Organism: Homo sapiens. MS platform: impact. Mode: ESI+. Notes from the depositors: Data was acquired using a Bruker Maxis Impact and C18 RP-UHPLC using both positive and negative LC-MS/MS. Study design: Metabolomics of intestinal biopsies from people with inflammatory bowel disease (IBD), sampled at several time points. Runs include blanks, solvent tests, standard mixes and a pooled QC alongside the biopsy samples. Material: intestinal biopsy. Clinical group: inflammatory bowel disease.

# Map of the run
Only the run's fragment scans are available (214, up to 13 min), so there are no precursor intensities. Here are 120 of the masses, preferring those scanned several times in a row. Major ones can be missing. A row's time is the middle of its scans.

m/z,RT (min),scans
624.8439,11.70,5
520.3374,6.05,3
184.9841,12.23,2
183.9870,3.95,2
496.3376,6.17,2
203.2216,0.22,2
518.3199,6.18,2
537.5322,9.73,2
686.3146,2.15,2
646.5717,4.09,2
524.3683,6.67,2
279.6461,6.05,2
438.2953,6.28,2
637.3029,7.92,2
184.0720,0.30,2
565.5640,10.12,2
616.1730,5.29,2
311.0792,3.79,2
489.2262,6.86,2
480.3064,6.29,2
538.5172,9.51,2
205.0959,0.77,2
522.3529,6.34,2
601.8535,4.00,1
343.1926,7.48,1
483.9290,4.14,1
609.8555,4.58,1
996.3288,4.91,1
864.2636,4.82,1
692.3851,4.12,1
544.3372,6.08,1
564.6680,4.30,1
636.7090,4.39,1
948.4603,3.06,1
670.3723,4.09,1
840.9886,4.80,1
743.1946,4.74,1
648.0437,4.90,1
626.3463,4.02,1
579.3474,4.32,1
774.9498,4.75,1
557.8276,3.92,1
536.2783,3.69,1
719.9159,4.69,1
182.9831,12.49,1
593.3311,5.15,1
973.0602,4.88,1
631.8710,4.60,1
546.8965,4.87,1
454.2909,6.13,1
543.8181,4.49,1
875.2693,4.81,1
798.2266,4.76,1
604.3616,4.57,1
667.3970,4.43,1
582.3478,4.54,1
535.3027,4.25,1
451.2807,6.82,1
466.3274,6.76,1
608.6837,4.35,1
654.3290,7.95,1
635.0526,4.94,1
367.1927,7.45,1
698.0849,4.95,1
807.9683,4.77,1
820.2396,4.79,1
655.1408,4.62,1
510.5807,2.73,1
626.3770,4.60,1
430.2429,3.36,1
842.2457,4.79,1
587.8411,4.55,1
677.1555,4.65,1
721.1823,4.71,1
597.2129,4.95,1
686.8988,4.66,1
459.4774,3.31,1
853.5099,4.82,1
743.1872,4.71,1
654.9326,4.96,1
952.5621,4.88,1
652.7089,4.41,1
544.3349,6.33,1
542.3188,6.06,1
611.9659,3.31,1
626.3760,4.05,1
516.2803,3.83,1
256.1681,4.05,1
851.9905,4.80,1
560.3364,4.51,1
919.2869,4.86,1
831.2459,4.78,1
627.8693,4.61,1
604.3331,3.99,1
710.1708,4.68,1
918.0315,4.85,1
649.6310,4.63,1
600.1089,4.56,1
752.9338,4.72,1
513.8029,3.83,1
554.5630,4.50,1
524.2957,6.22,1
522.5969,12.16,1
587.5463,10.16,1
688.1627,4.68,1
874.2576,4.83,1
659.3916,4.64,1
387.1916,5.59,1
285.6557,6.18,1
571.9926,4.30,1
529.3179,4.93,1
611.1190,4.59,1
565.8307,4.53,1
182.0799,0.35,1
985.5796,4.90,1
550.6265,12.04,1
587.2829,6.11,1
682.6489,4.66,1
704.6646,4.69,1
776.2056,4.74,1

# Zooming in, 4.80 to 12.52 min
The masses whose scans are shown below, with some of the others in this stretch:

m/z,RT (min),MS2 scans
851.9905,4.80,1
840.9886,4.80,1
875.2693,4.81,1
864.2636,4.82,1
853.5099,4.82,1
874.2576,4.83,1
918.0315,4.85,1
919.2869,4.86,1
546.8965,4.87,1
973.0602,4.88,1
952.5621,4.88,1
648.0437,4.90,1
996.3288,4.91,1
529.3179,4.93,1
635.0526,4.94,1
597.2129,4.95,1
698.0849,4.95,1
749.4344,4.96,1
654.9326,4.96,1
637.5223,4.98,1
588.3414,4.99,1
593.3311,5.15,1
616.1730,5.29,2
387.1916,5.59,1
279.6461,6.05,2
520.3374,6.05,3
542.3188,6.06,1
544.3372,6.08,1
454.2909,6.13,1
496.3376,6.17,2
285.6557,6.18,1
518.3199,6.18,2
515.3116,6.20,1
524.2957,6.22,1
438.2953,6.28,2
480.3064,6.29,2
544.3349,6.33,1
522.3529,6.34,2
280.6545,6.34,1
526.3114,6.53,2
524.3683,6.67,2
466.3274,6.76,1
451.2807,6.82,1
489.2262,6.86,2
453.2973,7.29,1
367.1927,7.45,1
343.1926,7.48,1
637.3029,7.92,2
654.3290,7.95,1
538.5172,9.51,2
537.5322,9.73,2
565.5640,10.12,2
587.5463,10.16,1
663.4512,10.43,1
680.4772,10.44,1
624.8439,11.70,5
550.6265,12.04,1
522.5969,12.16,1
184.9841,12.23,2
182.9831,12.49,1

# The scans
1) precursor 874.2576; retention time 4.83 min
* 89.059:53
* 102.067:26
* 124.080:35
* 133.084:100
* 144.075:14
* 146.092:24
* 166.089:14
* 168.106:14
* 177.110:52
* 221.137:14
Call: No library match. No confident formula. By mass alone: 89.059 C4H9O2+. Possible markers: 89.059 (polyethylene glycol unit).

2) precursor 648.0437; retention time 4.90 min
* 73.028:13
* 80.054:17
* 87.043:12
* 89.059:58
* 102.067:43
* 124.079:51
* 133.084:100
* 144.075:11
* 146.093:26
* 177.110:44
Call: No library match. No confident formula. By mass alone: 89.059 C4H9O2+, 87.043 C4H7O2+, 73.028 C3H5O2+. Possible markers: 89.059 (polyethylene glycol unit).

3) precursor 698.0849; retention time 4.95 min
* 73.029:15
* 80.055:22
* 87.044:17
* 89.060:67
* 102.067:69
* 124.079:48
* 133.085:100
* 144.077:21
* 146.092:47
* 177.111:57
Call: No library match. No confident formula. By mass alone: 89.060 C4H9O2+, 73.029 C3H5O2+. Possible markers: 89.060 (polyethylene glycol unit).

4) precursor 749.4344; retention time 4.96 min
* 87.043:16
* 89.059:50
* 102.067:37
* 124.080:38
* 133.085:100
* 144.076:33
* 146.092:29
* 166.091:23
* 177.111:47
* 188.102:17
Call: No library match. No confident formula. By mass alone: 89.059 C4H9O2+, 87.043 C4H7O2+. Possible markers: 89.059 (polyethylene glycol unit).

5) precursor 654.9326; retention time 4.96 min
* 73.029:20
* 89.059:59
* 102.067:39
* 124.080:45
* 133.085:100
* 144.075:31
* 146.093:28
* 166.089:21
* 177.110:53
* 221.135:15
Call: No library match. No confident formula. By mass alone: 89.059 C4H9O2+. Possible markers: 89.059 (polyethylene glycol unit).

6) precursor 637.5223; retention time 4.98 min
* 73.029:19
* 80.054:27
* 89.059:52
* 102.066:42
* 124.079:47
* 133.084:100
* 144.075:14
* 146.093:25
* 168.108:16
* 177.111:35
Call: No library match. No confident formula. By mass alone: 89.059 C4H9O2+. Possible markers: 89.059 (polyethylene glycol unit).

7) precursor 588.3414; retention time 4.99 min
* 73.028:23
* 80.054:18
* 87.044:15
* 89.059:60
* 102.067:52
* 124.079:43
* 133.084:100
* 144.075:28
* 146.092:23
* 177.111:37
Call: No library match. No confident formula. By mass alone: 89.059 C4H9O2+, 87.044 C4H7O2+, 73.028 C3H5O2+. Possible markers: 89.059 (polyethylene glycol unit).

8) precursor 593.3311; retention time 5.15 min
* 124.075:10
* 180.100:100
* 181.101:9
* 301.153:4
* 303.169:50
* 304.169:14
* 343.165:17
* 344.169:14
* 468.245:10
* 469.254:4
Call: [M+H]+ of C33H44N4O6; best candidate, uncertain: Urobilinogen, CCC1=C(C)C(Cc2[nH]c(Cc3[nH]c(CC4NC(=O)C(C)=C4CC)c(C)c3CCC(=O)O)c(CCC(=O)O)c2C)NC1=O. Class: Tetrapyrroles and derivatives.
Possible structures for C33H44N4O6 [M+H]+ (probability): Urobilinogen, CCC1=C(C)C(Cc2[nH]c(Cc3[nH]c(CC4NC(=O)C(C)=C4CC)c(C)c3CCC(=O)O)c(CCC(=O)O)c2C)NC1=O, p=0.69 | CCC1=C(C)C(Cc2[nH]c(Cc3[nH]c(CC4NC(=O)C(CC)=C4C)c(C)c3CCC(=O)O)c(CCC(=O)O)c2C)NC1=O, p=0.06 | other, p=0.25
Annotated peaks: 180.100 = C10H14NO2+ | 303.169 = C17H23N2O3+ | 343.165 = C22H21N3O+• | 344.169 = C19H24N2O4+• | 468.245 = C26H34N3O5+ | 469.254 = C28H37O6+

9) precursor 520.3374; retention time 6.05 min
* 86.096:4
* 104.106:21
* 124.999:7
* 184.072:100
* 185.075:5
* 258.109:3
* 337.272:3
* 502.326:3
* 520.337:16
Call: Fragments are those of a lysophosphatidylcholine. Mass fits LPC 18:2, C26H50NO7P, as [M+H]+.
Annotated peaks: 104.106 = C5H14NO+ | 124.999 = C2H6O4P+ | 184.072 = C5H15NO4P+ | 520.337 = C26H51NO7P+ (precursor)

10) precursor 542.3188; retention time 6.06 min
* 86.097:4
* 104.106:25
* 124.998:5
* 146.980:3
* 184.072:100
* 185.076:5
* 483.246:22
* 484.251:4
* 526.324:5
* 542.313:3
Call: Appears at about the same time as scan 9, and the two masses fit one molecule, C26H50NO7P, as [M+H]+ there and [M+Na]+ here. The ion is then C26H50NNaO7P+.
Annotated peaks: 86.097 = C5H12N+ | 104.106 = C5H14NO+ | 483.246 = C23H41NaO7P+ loss of C3H9N | 542.313 = C26H50NNaO7P+ (precursor)

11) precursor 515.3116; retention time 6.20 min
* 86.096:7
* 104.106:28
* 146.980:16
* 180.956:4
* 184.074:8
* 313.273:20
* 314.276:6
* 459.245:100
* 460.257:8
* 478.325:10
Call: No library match. No confident formula. By mass alone: 104.106 C5H14NO+, 86.096 C5H12N+. Possible markers: 104.106 (choline).

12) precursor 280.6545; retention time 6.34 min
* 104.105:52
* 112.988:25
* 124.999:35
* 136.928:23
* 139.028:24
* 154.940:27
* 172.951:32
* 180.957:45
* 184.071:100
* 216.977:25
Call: Reads as inorganic or metal-containing ion. This scan alone may not settle the call.

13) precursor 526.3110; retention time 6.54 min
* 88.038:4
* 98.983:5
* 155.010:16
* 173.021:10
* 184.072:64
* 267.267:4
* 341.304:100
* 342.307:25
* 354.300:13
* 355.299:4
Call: A weak lead: LPS 18:0, C24H48NO9P, [M+H]+.
Annotated peaks: 88.038 = C3H6NO2+ | 98.983 = H4O4P+ | 155.010 = C3H8O5P+ | 184.072 = C5H15NO4P+ | 341.304 = C21H41O3+

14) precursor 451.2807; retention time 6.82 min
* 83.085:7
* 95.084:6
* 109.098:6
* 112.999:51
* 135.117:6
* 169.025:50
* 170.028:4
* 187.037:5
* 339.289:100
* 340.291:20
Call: Composition C22H44O7P+; not identified further.

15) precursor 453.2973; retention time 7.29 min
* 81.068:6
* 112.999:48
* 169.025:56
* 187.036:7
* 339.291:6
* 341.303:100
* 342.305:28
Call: [M+H]+ of C22H45O7P; a weak lead is CCCCCCCCCCCCCCCCCC(=O)OCC(O)COP(=O)(O)OC or something close to it. Class: Glycerophospholipids.
Annotated peaks: 112.999 = CH6O4P+ | 169.025 = C4H10O5P+ | 341.303 = C21H41O3+

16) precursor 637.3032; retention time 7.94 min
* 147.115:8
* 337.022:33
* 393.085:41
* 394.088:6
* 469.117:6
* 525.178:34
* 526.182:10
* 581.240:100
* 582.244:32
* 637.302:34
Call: Best ion formula, uncertain: C33H51O8P2+.
Possible structures for C33H50O8P2 [M+H]+ (probability): CC(C)(C)c1ccc(OP2(=O)OCC3(CO2)COP(=O)(Oc2ccc(C(C)(C)C)cc2C(C)(C)C)OC3)c(C(C)(C)C)c1, p=0.47 | other, p=0.53
Annotated peaks: 147.115 = C11H15+ | 393.085 = C15H23O8P2+ | 525.178 = C25H35O8P2+ | 581.240 = C29H43O8P2+ loss of C4H8 | 637.302 = C33H51O8P2+ (precursor)

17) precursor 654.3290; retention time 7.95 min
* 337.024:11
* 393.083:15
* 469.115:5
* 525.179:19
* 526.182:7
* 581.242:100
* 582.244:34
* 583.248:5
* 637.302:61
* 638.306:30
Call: Best ion formula, uncertain: C33H54NO8P2+. This spectrum alone may not be enough to confirm it.
Possible structures for C33H50O8P2 [M+NH4]+ (probability): CC(C)(C)c1ccc(OP2(=O)OCC3(CO2)COP(=O)(Oc2ccc(C(C)(C)C)cc2C(C)(C)C)OC3)c(C(C)(C)C)c1, p=0.34 | other, p=0.66
Annotated peaks: 337.024 = C18H10O5P+ | 393.083 = C15H23O8P2+ | 469.115 = C21H27O8P2+ | 637.302 = C33H51O8P2+ loss of NH3

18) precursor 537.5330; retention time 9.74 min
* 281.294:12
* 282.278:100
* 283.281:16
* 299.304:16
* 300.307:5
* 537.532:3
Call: [M+H]+ of C34H68N2O2; a weak lead is N-[2-(hexadecanoylamino)ethyl]hexadecanamide, CCCCCCCCCCCCCCCC(=O)NCCNC(=O)CCCCCCCCCCCCCCC or something close to it. Class: Fatty Acyls.
Annotated peaks: 281.294 = C18H37N2+ | 282.278 = C18H36NO+ | 299.304 = C18H39N2O+ | 537.532 = C34H69N2O2+ (precursor)

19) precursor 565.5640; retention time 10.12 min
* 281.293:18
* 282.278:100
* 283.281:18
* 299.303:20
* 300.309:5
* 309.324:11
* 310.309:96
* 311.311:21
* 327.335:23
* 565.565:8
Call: Likely N-[2-(hexadecanoylamino)ethyl]octadecanamide, CCCCCCCCCCCCCCCCCC(=O)NCCNC(=O)CCCCCCCCCCCCCCC or a close isomer (C36H72N2O2, [M+H]+). Class: Fatty Acyls.
Annotated peaks: 281.293 = C18H37N2+ | 282.278 = C18H36NO+ | 299.303 = C18H39N2O+ | 309.324 = C20H41N2+ | 310.309 = C20H40NO+ | 327.335 = C20H43N2O+ | 565.565 = C36H73N2O2+ (precursor)

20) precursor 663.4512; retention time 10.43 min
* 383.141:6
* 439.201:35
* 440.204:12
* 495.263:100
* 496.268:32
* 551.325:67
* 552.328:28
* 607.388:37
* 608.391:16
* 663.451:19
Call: [M+H]+, C42H63O4P, CC(C)(C)c1ccc(OP(=O)(Oc2ccc(C(C)(C)C)cc2C(C)(C)C)Oc2ccc(C(C)(C)C)cc2C(C)(C)C)c(C(C)(C)C)c1, Tris(2,4-di-tert-butylphenyl)phosphate [level 2]. Class: Organic phosphoric acids and derivatives.
Annotated peaks: 439.201 = C26H32O4P+ | 495.263 = C30H40O4P+ | 551.325 = C34H48O4P+ | 607.388 = C38H56O4P+ loss of C4H8 | 663.451 = C42H64O4P+ (precursor)

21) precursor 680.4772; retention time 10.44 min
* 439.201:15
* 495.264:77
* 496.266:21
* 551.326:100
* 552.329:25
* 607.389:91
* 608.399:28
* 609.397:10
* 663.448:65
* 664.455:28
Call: Appears at about the same time as scan 20, and the two masses fit one molecule, C42H63O4P, as [M+H]+ there and [M+NH4]+ here. [M+NH4]+ of C42H63O4P, probably Tris(2,4-di-tert-butylphenyl)phosphate, CC(C)(C)c1ccc(OP(=O)(Oc2ccc(C(C)(C)C)cc2C(C)(C)C)Oc2ccc(C(C)(C)C)cc2C(C)(C)C)c(C(C)(C)C)c1. Class: Organic phosphoric acids and derivatives.
Possible structures for C42H63O4P [M+NH4]+ (probability): Tris(2,4-di-tert-butylphenyl)phosphate, CC(C)(C)c1ccc(OP(=O)(Oc2ccc(C(C)(C)C)cc2C(C)(C)C)Oc2ccc(C(C)(C)C)cc2C(C)(C)C)c(C(C)(C)C)c1, p=0.80 | other, p=0.20
Annotated peaks: 439.201 = C26H32O4P+ | 495.264 = C30H40O4P+ | 551.326 = C34H48O4P+ | 607.389 = C38H56O4P+ loss of C4H11N | 663.448 = C42H64O4P+ loss of NH3 | 664.455 = C42H65O4P+•

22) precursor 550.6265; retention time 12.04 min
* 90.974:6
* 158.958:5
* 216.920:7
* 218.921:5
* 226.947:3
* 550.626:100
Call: Reads as inorganic or metal-containing ion.

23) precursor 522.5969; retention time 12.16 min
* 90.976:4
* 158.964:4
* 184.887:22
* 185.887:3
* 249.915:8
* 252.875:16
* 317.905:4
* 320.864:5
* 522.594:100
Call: Reads as inorganic or metal-containing ion.

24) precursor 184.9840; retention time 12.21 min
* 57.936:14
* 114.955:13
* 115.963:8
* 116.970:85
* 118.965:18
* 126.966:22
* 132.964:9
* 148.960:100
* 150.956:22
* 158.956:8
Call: Reads as inorganic or metal-containing ion.

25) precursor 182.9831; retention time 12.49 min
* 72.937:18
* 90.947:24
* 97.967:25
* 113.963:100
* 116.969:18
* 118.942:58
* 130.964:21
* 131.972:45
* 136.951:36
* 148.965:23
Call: Reads as inorganic or metal-containing ion.

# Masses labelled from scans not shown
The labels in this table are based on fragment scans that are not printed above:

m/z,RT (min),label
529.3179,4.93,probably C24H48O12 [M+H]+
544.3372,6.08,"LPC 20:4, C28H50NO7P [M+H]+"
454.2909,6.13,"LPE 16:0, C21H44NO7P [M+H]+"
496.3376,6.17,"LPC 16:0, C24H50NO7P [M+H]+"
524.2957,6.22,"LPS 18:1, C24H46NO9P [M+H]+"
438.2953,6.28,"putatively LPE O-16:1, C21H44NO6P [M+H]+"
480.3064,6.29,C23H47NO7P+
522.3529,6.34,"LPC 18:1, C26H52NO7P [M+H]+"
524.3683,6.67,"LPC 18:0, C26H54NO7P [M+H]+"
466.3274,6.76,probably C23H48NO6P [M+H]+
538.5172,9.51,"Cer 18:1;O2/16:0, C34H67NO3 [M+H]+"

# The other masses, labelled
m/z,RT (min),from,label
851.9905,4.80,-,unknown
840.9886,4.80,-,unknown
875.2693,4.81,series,"probably a PEG-type polymer or detergent, one of a series with steps of C2H4O"
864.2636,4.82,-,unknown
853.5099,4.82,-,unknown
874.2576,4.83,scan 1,unknown
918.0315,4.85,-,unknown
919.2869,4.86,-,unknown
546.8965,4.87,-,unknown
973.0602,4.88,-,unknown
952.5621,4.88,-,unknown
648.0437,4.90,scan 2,unknown
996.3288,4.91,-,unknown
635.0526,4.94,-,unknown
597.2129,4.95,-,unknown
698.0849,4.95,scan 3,unknown
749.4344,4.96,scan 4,unknown
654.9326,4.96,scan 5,unknown
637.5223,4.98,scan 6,unknown
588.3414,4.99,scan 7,unknown
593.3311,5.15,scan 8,"tentatively Urobilinogen, C33H44N4O6 [M+H]+"
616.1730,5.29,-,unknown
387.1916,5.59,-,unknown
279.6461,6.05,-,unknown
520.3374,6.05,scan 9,"LPC 18:2, C26H50NO7P [M+H]+"
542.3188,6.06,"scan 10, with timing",probably [M+Na]+ of the molecule that gives 520.3374 (LPC 18:2)
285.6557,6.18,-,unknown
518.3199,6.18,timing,probably [M+Na]+ of the molecule that gives 496.3376 (LPC 16:0)
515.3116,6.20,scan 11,unknown
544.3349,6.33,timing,probably [M+Na]+ of the molecule that gives 522.3529 (LPC 18:1)
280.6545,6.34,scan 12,probably an inorganic or metal-containing ion
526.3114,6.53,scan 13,"tentatively LPS 18:0, C24H48NO9P [M+H]+"
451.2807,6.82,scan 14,probably C22H44O7P+
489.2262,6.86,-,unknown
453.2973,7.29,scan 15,"tentatively CCCCCCCCCCCCCCCCCC(=O)OCC(O)COP(=O)(O)OC or an isomer, C22H45O7P [M+H]+"
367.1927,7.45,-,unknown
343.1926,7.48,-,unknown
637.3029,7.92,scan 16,tentatively C33H51O8P2+
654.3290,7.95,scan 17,tentatively C33H54NO8P2+
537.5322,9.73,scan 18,"tentatively N-[2-(hexadecanoylamino)ethyl]hexadecanamide or an isomer, C34H68N2O2 [M+H]+, usually a lab contaminant"
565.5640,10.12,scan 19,"likely N-[2-(hexadecanoylamino)ethyl]octadecanamide or an isomer, C36H72N2O2 [M+H]+, usually a lab contaminant"
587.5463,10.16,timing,"probably [M+Na]+ of the molecule that gives 565.5640 (likely N-[2-(hexadecanoylamino)ethyl]octadecanamide or an isomer), usually a lab contaminant"
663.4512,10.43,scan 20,"putatively Tris(2,4-di-tert-butylphenyl)phosphate, C42H63O4P [M+H]+, usually a lab contaminant"
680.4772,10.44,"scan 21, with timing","probably [M+NH4]+ of the molecule that gives 663.4512 (putatively Tris(2,4-di-tert-butylphenyl)phosphate), usually a lab contaminant"
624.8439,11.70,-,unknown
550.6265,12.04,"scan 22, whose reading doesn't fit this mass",unknown
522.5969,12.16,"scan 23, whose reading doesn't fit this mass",unknown
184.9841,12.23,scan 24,probably an inorganic or metal-containing ion
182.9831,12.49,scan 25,probably an inorganic or metal-containing ion

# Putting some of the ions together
- At 6.05 min, 2 masses probably come from one molecule, LPC 18:2 (C26H50NO7P): 520.3374 [M+H]+ and 542.3188 [M+Na]+.
- At 6.17 min, 2 masses probably come from one molecule, LPC 16:0 (C24H50NO7P): 496.3376 [M+H]+ and 518.3199 [M+Na]+.
- At 6.34 min, 2 masses probably come from one molecule, LPC 18:1 (C26H52NO7P): 522.3529 [M+H]+ and 544.3349 [M+Na]+.
- At 10.12 min, 2 masses probably come from one molecule, likely N-[2-(hexadecanoylamino)ethyl]octadecanamide or an isomer (C36H72N2O2), usually a lab contaminant: 565.5640 [M+H]+ and 587.5463 [M+Na]+.
- At 10.43 min, 2 masses probably come from one molecule, putatively Tris(2,4-di-tert-butylphenyl)phosphate (C42H63O4P), usually a lab contaminant: 663.4512 [M+H]+ and 680.4772 [M+NH4]+.